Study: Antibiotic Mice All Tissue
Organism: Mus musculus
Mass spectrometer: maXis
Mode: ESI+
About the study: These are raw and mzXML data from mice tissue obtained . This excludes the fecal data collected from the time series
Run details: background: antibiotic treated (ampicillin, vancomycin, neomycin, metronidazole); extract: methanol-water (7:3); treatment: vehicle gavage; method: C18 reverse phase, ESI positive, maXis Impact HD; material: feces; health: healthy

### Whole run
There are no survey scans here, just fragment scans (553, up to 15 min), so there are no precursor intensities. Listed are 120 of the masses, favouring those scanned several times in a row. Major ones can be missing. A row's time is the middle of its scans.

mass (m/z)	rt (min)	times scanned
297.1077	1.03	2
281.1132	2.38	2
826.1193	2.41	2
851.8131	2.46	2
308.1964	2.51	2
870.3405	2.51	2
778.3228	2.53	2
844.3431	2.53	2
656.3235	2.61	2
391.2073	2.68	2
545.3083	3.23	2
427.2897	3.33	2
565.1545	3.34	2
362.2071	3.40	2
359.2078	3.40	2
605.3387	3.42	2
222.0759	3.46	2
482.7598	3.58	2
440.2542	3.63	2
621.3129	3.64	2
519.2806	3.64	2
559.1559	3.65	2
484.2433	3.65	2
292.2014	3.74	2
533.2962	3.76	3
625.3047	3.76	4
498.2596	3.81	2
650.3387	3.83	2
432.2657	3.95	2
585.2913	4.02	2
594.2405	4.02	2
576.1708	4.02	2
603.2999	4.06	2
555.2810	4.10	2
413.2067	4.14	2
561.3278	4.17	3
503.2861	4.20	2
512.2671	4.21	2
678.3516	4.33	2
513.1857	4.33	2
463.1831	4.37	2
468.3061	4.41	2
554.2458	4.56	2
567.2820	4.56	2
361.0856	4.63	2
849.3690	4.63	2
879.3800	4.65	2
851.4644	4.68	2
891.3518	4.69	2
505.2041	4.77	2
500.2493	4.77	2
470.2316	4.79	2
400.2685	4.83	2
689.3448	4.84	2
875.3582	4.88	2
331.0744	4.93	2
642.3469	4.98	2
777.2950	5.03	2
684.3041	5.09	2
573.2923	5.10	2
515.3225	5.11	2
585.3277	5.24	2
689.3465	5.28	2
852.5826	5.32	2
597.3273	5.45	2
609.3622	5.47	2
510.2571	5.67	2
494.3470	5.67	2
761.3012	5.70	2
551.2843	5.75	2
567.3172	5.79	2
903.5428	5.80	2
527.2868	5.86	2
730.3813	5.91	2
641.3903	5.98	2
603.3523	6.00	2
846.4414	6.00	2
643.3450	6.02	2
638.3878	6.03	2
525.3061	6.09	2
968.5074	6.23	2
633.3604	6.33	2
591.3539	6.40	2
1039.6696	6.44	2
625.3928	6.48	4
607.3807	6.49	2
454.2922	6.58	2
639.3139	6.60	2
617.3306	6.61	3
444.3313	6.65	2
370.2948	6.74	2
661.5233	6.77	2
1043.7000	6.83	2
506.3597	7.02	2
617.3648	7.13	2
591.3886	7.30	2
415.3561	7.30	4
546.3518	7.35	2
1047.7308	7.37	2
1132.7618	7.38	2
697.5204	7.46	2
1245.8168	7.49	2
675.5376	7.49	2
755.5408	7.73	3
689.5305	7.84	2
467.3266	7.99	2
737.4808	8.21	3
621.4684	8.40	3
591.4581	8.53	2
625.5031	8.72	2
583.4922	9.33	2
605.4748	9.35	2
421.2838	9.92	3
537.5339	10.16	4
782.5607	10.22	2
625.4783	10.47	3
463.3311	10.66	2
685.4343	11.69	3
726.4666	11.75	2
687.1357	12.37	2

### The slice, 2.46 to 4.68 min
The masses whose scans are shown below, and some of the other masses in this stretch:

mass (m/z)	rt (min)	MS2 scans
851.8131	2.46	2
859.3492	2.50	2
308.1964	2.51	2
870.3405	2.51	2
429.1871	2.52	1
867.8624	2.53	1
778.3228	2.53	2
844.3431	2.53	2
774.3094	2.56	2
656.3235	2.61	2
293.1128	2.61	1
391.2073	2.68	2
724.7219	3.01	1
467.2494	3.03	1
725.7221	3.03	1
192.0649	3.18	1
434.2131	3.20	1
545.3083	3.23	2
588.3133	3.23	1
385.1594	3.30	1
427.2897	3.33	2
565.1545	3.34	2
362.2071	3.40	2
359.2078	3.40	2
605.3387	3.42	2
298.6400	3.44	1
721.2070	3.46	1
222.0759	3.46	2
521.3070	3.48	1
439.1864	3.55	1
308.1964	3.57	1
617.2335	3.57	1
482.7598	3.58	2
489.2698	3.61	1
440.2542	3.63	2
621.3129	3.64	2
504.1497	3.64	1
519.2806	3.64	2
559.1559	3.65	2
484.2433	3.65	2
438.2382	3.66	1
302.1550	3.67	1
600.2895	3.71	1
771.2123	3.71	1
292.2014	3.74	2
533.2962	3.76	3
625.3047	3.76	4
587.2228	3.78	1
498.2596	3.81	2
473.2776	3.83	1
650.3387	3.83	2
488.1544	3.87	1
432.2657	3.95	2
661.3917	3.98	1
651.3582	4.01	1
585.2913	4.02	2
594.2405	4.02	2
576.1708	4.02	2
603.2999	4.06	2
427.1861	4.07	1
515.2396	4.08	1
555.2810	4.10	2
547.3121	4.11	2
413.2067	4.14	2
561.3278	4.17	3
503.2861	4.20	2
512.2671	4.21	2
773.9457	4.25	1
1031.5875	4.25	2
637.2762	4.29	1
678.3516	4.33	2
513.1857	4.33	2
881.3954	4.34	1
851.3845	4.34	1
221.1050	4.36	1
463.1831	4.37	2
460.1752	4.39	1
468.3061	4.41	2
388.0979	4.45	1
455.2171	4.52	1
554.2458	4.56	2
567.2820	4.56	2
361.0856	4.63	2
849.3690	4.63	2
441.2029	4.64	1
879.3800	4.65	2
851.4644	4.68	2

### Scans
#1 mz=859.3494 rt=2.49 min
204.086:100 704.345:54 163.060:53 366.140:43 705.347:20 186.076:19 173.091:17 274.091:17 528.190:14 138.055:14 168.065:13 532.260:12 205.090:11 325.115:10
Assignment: By mass alone: 173.091 C7H13N2O3+, 168.065 C8H10NO3+, 163.060 C6H11O5+, 138.055 C7H8NO2+. Often a marker: 163.060 (hexose oxonium); isomers are possible. No formula scored well. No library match.

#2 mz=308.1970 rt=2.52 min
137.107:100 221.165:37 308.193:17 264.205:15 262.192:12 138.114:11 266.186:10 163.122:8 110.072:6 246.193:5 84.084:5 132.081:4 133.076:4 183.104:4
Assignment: C16H26N3O3+; most likely C16H25N3O3 as [M+H]+. No structure assigned. This scan alone may not settle the call. (p = 0.73).
Assigned peaks:
- 308.193 precursor
- 266.186 C14H24N3O2+ (C2H2O lost)
- 264.205 C15H26N3O+ (CO2 lost)
- 221.165 C13H21N2O+ (C3H5NO2 lost)
- 163.122 C10H15N2+
- 137.107 C8H13N2+
- 133.076 C8H9N2+
- 132.081 C9H10N+

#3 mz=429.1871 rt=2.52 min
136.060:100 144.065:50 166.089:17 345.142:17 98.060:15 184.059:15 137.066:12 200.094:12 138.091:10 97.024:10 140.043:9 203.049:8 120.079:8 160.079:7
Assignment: By mass alone: 144.065 C6H10NO3+, 138.091 C8H12NO+, 98.060 C5H8NO+. No formula scored well. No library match.

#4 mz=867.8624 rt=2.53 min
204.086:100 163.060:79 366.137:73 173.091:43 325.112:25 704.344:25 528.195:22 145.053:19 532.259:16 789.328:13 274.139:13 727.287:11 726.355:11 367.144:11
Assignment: By mass alone: 173.091 C7H13N2O3+, 163.060 C6H11O5+. Often a marker: 163.060 (hexose oxonium); isomers are possible. No formula scored well. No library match.

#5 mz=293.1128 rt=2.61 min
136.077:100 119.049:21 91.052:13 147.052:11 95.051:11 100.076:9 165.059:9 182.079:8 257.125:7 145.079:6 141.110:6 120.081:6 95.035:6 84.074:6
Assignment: Best ion formula, uncertain: C14H17N2O5+. This ion alone may not settle the call.

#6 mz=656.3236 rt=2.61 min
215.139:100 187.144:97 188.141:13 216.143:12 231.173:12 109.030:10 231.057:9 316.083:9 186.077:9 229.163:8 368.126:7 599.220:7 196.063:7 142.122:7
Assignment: Best ion formula, uncertain: C28H46N7O11+. This ion alone may not settle the call. (p = 0.53).
Assigned peaks:
- 231.173 C16H23O+
- 187.144 C9H19N2O2+
- 186.077 C9H8N5+
- 142.122 C8H16NO+

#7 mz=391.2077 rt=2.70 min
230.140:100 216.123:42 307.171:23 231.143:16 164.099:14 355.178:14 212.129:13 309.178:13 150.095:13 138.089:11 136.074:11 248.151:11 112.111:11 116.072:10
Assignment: By mass alone: 112.111 C7H14N+. No formula scored well. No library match.

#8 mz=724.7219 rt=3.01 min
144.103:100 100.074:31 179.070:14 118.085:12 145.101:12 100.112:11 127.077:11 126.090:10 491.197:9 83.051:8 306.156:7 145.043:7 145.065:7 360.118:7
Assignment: By mass alone: 145.101 C11H13+, 118.085 C5H12NO2+, 100.112 C6H14N+. No formula scored well. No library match.

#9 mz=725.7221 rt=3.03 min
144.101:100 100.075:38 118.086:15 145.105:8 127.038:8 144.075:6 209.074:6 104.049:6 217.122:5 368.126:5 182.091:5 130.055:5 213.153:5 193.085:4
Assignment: By mass alone: 118.086 C5H12NO2+, 104.049 C7H6N+. No formula scored well. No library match.

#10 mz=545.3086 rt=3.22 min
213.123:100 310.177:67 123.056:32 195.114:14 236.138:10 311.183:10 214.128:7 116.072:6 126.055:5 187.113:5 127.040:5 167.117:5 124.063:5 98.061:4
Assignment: C27H41N6O6+; most likely C27H40N6O6 as [M+H]+. No structure assigned. (p = 0.76).
Assigned peaks:
- 310.177 C17H26O5+•
- 236.138 C12H18N3O2+
- 213.123 C10H17N2O3+
- 167.117 C9H15N2O+
- 126.055 C6H8NO2+
- 123.056 C6H7N2O+
- 98.061 C5H8NO+

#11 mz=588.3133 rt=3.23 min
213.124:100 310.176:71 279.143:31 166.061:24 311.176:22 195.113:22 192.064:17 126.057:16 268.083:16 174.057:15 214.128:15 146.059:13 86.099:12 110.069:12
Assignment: No formula scored well. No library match.

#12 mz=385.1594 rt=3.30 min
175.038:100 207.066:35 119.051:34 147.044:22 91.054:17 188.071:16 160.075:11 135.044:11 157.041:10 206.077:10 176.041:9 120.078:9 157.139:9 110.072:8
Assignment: By mass alone: 91.054 C7H7+. Often a marker: 91.054 (benzyl or tropylium); isomers are possible. No formula scored well. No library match.

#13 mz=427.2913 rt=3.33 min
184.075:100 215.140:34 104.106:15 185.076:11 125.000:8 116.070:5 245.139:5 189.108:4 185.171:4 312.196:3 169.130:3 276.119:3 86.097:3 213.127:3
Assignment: By mass alone: 116.070 C5H10NO2+, 104.106 C5H14NO+. No formula scored well. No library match.

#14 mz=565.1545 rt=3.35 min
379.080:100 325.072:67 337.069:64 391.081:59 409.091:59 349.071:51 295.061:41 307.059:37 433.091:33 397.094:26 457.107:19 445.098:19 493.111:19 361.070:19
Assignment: The ion is C26H29O14+.

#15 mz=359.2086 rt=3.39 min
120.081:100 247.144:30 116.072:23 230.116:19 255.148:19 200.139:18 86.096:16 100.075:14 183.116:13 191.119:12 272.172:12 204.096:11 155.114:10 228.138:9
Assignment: By mass alone: 86.096 C5H12N+. Often a marker: 86.096 (leucine or isoleucine immonium); isomers are possible. No formula scored well. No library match.

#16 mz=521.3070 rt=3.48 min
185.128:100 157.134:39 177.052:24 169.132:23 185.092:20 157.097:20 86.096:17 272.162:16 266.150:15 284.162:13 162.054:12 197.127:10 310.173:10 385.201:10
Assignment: By mass alone: 157.097 C7H13N2O2+, 86.096 C5H12N+. Often a marker: 86.096 (leucine or isoleucine immonium); isomers are possible. No formula scored well. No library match.

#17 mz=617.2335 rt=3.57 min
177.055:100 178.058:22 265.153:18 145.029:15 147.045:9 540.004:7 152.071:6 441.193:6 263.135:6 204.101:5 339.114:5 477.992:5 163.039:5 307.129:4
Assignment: The ion is C30H37N2O12+. (p = 0.97).
Assigned peaks:
- 307.129 C15H19N2O5+
- 204.101 C12H14NO2+
- 177.055 C10H9O3+
- 163.039 C9H7O3+
- 152.071 C8H10NO2+
- 147.045 C9H7O2+
- 145.029 C9H5O2+

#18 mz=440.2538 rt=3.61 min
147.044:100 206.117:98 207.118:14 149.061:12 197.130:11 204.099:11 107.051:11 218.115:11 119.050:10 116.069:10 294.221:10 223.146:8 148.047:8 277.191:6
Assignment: C25H34N3O4+; most likely C25H33N3O4 as [M+H]+. No structure assigned. (p = 0.92). Class: Cinnamic acids and derivatives.
Chance of each structure for C25H33N3O4 [M+H]+:
- NCCCCN(CCCNC(=O)CCc1ccc(O)cc1)C(=O)C=Cc1ccc(O)cc1 (in silico) 0.13
- O=C(C=Cc1ccc(O)cc1)NCCCCNCCCNC(=O)CCc1ccc(O)cc1 (in silico) 0.09
- other 0.78
Assigned peaks:
- 294.221 C21H28N+
- 277.191 C16H25N2O2+
- 206.117 C12H16NO2+
- 147.044 C9H7O2+
- 119.050 C8H7O+

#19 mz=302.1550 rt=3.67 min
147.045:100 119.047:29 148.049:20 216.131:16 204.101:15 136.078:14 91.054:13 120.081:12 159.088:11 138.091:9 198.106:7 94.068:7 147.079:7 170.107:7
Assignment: By mass alone: 138.091 C8H12NO+, 120.081 C8H10N+, 91.054 C7H7+. No formula scored well. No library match.

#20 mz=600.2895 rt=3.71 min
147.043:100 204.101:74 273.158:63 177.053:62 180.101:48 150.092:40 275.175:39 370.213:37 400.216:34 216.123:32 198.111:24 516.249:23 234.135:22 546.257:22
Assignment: C31H42N3O9+; most likely C31H41N3O9 as [M+H]+. No structure assigned. (p = 0.93).
Chance of each structure for C31H41N3O9 [M+H]+:
- O=C(C=Cc1ccc(O)cc1)NCCCN(CCCCNCC(=O)C(O)C(O)C(O)CO)C(=O)C=Cc1ccc(O)cc1 (in silico) 0.15
- other 0.85
Assigned peaks:
- 546.257 C31H36N3O6+ (3 H2O lost)
- 516.249 C30H34N3O5+
- 275.175 C16H23N2O2+
- 273.158 C16H21N2O2+
- 234.135 C13H18N2O2+•
- 204.101 C12H14NO2+
- 180.101 C10H14NO2+
- 177.053 C8H7N3O2+•
- 150.092 C9H12NO+
- 147.043 C9H7O2+

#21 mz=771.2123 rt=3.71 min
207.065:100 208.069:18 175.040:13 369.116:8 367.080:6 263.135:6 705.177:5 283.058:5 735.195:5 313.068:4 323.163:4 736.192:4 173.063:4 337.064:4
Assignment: The ion is C37H39O18+. (p = 1.00).
Assigned peaks:
- 705.177 C36H33O15+
- 369.116 C17H21O9+
- 367.080 C20H15O7+
- 323.163 C21H23O3+
- 207.065 C11H11O4+

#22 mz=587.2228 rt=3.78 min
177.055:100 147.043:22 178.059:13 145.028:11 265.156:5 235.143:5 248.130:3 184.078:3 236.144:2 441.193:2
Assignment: The ion is C29H35N2O11+. (p = 0.96).
Assigned peaks:
- 235.143 C13H19N2O2+
- 177.055 C10H9O3+
- 147.043 C9H7O2+
- 145.028 C9H5O2+

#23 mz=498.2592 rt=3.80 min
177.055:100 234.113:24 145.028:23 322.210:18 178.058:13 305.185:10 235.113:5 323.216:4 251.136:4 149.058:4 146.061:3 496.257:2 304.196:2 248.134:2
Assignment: Level 3: C27H35N3O6 | [M+H]+ | Di-feruloyl-spermidine or isomer | COc1cc(C=CC(=O)NCCCCNCCCNC(=O)C=Cc2ccc(O)c(OC)c2)ccc1O.
Assigned peaks:
- 305.185 C17H25N2O3+
- 177.055 C10H9O3+
- 145.028 C9H5O2+

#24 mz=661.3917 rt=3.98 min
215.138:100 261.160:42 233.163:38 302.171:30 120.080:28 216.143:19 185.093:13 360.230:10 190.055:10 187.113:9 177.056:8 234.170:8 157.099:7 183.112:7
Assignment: C33H53N6O8+; most likely C33H52N6O8 as [M+H]+. No structure assigned. (p = 0.94). Class: Polypeptides.
Chance of each structure for C33H52N6O8 [M+H]+:
- CC(C)CC(NC(=O)C(N)Cc1ccccc1)C(=O)NC(C(=O)NC(CO)C(=O)N1CCCC1C(=O)NC(C(=O)O)C(C)C)C(C)C (in silico) 0.09
- CCC(C)C(NC(=O)C(N)Cc1ccccc1)C(=O)NC(C(=O)NC(CO)C(=O)N1CCCC1C(=O)NC(C(=O)O)C(C)C)C(C)C (in silico) 0.05
- other 0.86
Assigned peaks:
- 360.230 C25H30NO+
- 261.160 C15H21N2O2+
- 234.170 C12H20N5+
- 233.163 C12H19N5+•
- 215.138 C10H19N2O3+
- 185.093 C11H11N3+•
- 183.112 C9H15N2O2+
- 120.080 C8H10N+

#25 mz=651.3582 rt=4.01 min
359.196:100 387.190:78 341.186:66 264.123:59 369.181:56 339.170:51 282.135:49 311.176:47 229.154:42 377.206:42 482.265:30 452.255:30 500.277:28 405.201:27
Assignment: C32H51N4O10+; most likely C32H50N4O10 as [M+H]+. No structure assigned. (p = 0.94).
Chance of each structure for C32H50N4O10 [M+H]+:
- CC(C)CC(NC(=O)C(Cc1ccccc1)NCC(=O)C(O)C(O)C(O)CO)C(=O)NC(CC(C)C)C(=O)N1CCCC1C(=O)O (in silico) 0.18
- other 0.82
Assigned peaks:
- 482.265 C29H38O6+•
- 452.255 C28H36O5+•
- 405.201 C21H29N2O6+
- 387.190 C21H27N2O5+
- 377.206 C20H29N2O5+
- 369.181 C21H25N2O4+
- 359.196 C20H27N2O4+
- 341.186 C20H25N2O3+
- 339.170 C20H23N2O3+
- 282.135 C17H18N2O2+•
- 264.123 C14H18NO4+
- 229.154 C11H21N2O3+

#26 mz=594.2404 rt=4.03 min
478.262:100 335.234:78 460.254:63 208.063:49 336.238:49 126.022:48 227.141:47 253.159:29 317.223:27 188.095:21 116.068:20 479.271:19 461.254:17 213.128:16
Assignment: C26H44NO10S2+; most likely C26H43NO10S2 as [M+H]+. No structure assigned. (p = 0.82).
Chance of each structure for C26H43NO10S2 [M+H]+:
- CC(CCC(=O)NCCS(=O)(=O)O)C1CCC2C3C(=O)CC4CC(OS(=O)(=O)O)CCC4(C)C3CC(O)C12C (in silico) 0.04
- CC(CCC(=O)NCCS(=O)(=O)O)C1CCC2C3C(OS(=O)(=O)O)CC4CC(=O)CCC4(C)C3CC(O)C12C (in silico) 0.03
- CC(CCC(=O)NCCS(=O)(=O)O)C1CCC2C3C(O)CC4CC(=O)CCC4(C)C3CC(OS(=O)(=O)O)C12C (in silico) 0.03
- other 0.90
Assigned peaks:
- 478.262 C22H40NO10+
- 461.254 C23H41O7S+
- 208.063 C7H14NO4S+
- 126.022 C2H8NO3S+

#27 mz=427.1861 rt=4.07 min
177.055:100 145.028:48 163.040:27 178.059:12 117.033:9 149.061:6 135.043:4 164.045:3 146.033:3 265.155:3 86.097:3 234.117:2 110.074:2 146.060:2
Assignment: C23H27N2O6+; most likely C23H26N2O6 as [M+H]+. No structure assigned. (p = 0.99).
Chance of each structure for C23H26N2O6 [M+H]+:
- COc1cc(C=CC(=O)NCCCCNC(=O)C=Cc2ccc(O)c(O)c2)ccc1O (in silico) 0.20
- other 0.80
Assigned peaks:
- 177.055 C10H9O3+
- 145.028 C9H5O2+
- 117.033 C8H5O+

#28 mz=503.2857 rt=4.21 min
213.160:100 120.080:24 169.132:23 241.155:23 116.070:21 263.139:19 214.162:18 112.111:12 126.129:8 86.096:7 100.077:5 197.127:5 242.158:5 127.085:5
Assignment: The ion is C26H39N4O6+. (p = 0.96).
Assigned peaks:
- 263.139 C14H19N2O3+
- 241.155 C12H21N2O3+
- 213.160 C11H21N2O2+
- 197.127 C10H17N2O2+
- 169.132 C9H17N2O+
- 127.085 C6H11N2O+
- 120.080 C8H10N+
- 116.070 C5H10NO2+
- 112.111 C7H14N+
- 86.096 C5H12N+

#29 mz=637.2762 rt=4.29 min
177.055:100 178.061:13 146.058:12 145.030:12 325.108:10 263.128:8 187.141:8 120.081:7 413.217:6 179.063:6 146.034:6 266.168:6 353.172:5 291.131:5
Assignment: By mass alone: 120.081 C8H10N+. No formula scored well. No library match.

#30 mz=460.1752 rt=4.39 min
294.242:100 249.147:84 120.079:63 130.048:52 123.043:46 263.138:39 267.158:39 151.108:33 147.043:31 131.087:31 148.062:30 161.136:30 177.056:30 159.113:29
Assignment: By mass alone: 151.108 C5H15N2O3+. No formula scored well. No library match.

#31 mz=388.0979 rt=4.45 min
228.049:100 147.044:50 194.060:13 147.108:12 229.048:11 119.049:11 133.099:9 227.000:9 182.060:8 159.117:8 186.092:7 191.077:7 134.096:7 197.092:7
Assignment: By mass alone: 134.096 C9H12N+. No formula scored well. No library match.

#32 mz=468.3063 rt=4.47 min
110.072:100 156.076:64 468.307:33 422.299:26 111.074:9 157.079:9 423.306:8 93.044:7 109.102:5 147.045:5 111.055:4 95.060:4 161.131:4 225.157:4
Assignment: The ion is C24H42N3O6+. (p = 0.97).
Chance of each structure for C24H41N3O6 [M+H]+:
- O=C(O)CCCCCCCCCCCCCCCC(O)C(=O)NC(Cc1cnc[nH]1)C(=O)O (in silico) 0.10
- CCCCCCCCC1OOC(CCCCCCCC(=O)NC(Cc2cnc[nH]2)C(=O)O)O1 (in silico) 0.05
- other 0.85
Assigned peaks:
- 468.307 precursor
- 422.299 C23H40N3O4+ (CH2O2 lost)
- 156.076 C6H10N3O2+
- 111.055 C5H7N2O+
- 110.072 C5H8N3+
- 93.044 C5H5N2+

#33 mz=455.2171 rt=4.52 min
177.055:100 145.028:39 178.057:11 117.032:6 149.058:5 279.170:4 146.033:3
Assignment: C25H31N2O6+; most likely C25H30N2O6 as [M+H]+. No structure assigned. (p = 0.99). Class: Cinnamic acids and derivatives.
Chance of each structure for C25H30N2O6 [M+H]+:
- COc1cc(C=CC(=O)NCCCCCNC(=O)C=Cc2ccc(O)c(OC)c2)ccc1O (in silico) 0.21
- other 0.79
Assigned peaks:
- 177.055 C10H9O3+
- 145.028 C9H5O2+
- 117.032 C8H5O+

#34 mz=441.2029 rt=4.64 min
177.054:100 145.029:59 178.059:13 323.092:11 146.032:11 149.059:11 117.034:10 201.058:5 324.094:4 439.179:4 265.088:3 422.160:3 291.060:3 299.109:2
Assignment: [M+H]+ of C24H28N2O6, probably Diferuloyl putrescine, COc1cc(C=CC(=O)NCCCCNC(=O)C=Cc2ccc(O)c(OC)c2)ccc1O. (p = 0.81). Class: Cinnamic acids and derivatives.
Chance of each structure for C24H28N2O6 [M+H]+:
- Diferuloyl putrescine, COc1cc(C=CC(=O)NCCCCNC(=O)C=Cc2ccc(O)c(OC)c2)ccc1O 0.81
- other 0.19
Assigned peaks:
- 323.092 C22H13NO2+•
- 177.054 C10H9O3+ feruloyl acylium
- 149.059 C9H9O2+ (piece *C=Cc1ccc(O)c(OC)c1)
- 145.029 C9H5O2+
- 117.034 C8H5O+

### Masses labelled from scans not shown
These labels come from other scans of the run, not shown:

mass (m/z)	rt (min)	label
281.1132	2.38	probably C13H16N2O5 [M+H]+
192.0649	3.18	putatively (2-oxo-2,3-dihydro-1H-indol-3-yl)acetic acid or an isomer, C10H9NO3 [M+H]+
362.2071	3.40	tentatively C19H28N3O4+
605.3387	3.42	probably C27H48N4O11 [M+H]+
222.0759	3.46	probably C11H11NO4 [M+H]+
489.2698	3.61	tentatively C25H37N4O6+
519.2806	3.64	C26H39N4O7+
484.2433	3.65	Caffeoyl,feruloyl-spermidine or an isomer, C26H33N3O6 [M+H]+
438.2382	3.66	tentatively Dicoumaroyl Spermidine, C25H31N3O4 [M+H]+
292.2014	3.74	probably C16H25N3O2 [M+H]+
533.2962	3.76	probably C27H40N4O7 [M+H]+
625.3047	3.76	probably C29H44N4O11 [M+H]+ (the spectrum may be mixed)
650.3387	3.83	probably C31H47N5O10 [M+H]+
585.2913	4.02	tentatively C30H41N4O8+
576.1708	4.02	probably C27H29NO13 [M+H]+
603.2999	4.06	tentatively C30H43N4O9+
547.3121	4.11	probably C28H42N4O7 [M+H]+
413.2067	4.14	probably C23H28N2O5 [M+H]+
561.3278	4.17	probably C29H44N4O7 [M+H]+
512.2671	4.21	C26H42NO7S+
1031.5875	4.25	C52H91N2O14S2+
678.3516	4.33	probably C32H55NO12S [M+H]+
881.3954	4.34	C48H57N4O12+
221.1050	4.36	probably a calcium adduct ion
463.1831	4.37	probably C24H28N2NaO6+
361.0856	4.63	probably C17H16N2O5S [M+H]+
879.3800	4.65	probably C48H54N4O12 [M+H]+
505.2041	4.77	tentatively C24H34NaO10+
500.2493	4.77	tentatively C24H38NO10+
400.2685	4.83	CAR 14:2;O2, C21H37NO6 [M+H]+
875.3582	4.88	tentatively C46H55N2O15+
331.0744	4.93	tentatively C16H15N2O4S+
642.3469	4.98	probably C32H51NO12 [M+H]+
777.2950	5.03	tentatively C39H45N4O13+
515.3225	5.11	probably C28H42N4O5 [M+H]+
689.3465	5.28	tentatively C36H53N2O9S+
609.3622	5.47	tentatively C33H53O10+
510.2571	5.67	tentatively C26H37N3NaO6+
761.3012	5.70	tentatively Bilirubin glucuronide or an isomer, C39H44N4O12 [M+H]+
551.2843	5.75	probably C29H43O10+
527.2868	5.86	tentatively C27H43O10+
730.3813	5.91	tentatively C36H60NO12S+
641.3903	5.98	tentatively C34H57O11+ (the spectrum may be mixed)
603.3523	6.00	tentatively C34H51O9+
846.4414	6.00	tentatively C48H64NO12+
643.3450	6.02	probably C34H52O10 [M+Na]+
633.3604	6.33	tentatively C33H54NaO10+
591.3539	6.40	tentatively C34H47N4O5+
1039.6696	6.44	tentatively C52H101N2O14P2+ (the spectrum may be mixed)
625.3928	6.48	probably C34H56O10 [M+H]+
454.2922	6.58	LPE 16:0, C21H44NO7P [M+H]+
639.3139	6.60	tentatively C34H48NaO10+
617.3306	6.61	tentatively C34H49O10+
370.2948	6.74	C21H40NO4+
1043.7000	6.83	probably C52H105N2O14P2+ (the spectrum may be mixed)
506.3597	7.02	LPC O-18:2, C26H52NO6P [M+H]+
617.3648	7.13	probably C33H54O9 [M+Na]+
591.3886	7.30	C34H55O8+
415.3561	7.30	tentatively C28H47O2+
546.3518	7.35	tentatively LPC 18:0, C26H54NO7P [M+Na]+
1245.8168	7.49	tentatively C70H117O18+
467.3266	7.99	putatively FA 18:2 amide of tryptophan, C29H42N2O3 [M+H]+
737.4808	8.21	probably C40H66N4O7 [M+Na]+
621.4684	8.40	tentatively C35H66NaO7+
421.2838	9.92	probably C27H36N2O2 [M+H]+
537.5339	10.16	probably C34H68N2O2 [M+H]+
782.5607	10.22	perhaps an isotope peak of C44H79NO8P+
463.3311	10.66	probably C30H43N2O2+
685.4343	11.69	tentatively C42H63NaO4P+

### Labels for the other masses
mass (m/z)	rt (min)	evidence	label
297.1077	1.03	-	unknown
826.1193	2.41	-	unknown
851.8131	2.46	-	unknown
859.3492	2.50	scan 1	unknown
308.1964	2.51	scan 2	probably C16H25N3O3 [M+H]+
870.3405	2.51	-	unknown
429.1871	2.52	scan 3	unknown
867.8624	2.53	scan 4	unknown
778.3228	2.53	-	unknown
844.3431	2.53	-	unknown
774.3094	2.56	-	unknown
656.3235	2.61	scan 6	tentatively C28H46N7O11+
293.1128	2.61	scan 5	tentatively C14H17N2O5+
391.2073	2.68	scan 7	unknown
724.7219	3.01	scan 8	unknown
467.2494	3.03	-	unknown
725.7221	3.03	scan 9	unknown
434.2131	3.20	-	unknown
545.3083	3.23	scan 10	probably C27H40N6O6 [M+H]+
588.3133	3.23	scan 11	unknown
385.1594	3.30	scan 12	unknown
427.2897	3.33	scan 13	unknown
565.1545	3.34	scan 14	probably C26H29O14+
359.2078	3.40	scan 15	unknown
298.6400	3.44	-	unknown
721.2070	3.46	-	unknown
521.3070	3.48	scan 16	unknown
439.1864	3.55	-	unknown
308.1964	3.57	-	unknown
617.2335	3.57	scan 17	C30H37N2O12+
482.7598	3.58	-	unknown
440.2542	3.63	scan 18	probably C25H33N3O4 [M+H]+
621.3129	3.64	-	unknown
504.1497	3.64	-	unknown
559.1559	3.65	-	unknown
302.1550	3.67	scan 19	unknown
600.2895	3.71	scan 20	probably C31H41N3O9 [M+H]+
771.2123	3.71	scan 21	C37H39O18+
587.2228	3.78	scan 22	C29H35N2O11+
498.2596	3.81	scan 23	tentatively Di-feruloyl-spermidine or an isomer, C27H35N3O6 [M+H]+
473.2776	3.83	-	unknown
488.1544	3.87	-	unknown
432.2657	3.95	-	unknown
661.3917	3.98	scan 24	probably C33H52N6O8 [M+H]+
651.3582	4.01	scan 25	probably C32H50N4O10 [M+H]+
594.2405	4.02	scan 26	probably C26H43NO10S2 [M+H]+
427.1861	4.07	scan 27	probably C23H26N2O6 [M+H]+
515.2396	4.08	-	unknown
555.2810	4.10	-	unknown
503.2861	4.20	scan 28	C26H39N4O6+
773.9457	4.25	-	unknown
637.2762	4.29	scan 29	unknown
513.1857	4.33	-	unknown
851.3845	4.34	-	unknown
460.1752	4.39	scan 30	unknown
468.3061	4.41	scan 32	C24H42N3O6+
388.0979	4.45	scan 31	unknown
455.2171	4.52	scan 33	probably C25H30N2O6 [M+H]+
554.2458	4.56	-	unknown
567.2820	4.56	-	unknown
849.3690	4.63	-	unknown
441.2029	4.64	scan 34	likely Diferuloyl putrescine, C24H28N2O6 [M+H]+
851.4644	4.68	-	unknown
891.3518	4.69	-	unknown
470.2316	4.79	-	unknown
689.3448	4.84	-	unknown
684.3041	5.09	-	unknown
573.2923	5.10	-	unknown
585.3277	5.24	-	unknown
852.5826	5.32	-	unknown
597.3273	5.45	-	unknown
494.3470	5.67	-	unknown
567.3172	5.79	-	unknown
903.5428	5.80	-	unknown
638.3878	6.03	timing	probably [M+NH4]+ of the molecule that gives 643.3450 (C34H52O10)
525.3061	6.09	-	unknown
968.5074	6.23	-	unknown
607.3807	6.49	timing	probably [M+H-H2O]+ of the molecule that gives 625.3928 (C34H56O10)
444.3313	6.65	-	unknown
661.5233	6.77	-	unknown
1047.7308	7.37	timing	probably [2M+H]+ of the molecule that gives 546.3518 (tentatively LPC 18:0)
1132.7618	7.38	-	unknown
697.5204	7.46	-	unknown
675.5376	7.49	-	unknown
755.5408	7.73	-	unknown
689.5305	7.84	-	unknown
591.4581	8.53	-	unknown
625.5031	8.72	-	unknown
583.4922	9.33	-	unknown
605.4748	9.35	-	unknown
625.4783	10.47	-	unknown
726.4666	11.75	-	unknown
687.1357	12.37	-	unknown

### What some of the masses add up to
- At 6.02 min, 2 masses probably come from one molecule, C34H52O10: 643.3450 [M+Na]+ and 638.3878 [M+NH4]+.
- At 6.48 min, 2 masses probably come from one molecule, C34H56O10: 625.3928 [M+H]+ and 607.3807 [M+H-H2O]+.
- At 7.35 min, 2 masses probably come from one molecule, tentatively LPC 18:0 (C26H54NO7P): 546.3518 [M+Na]+ and 1047.7308 [2M+H]+.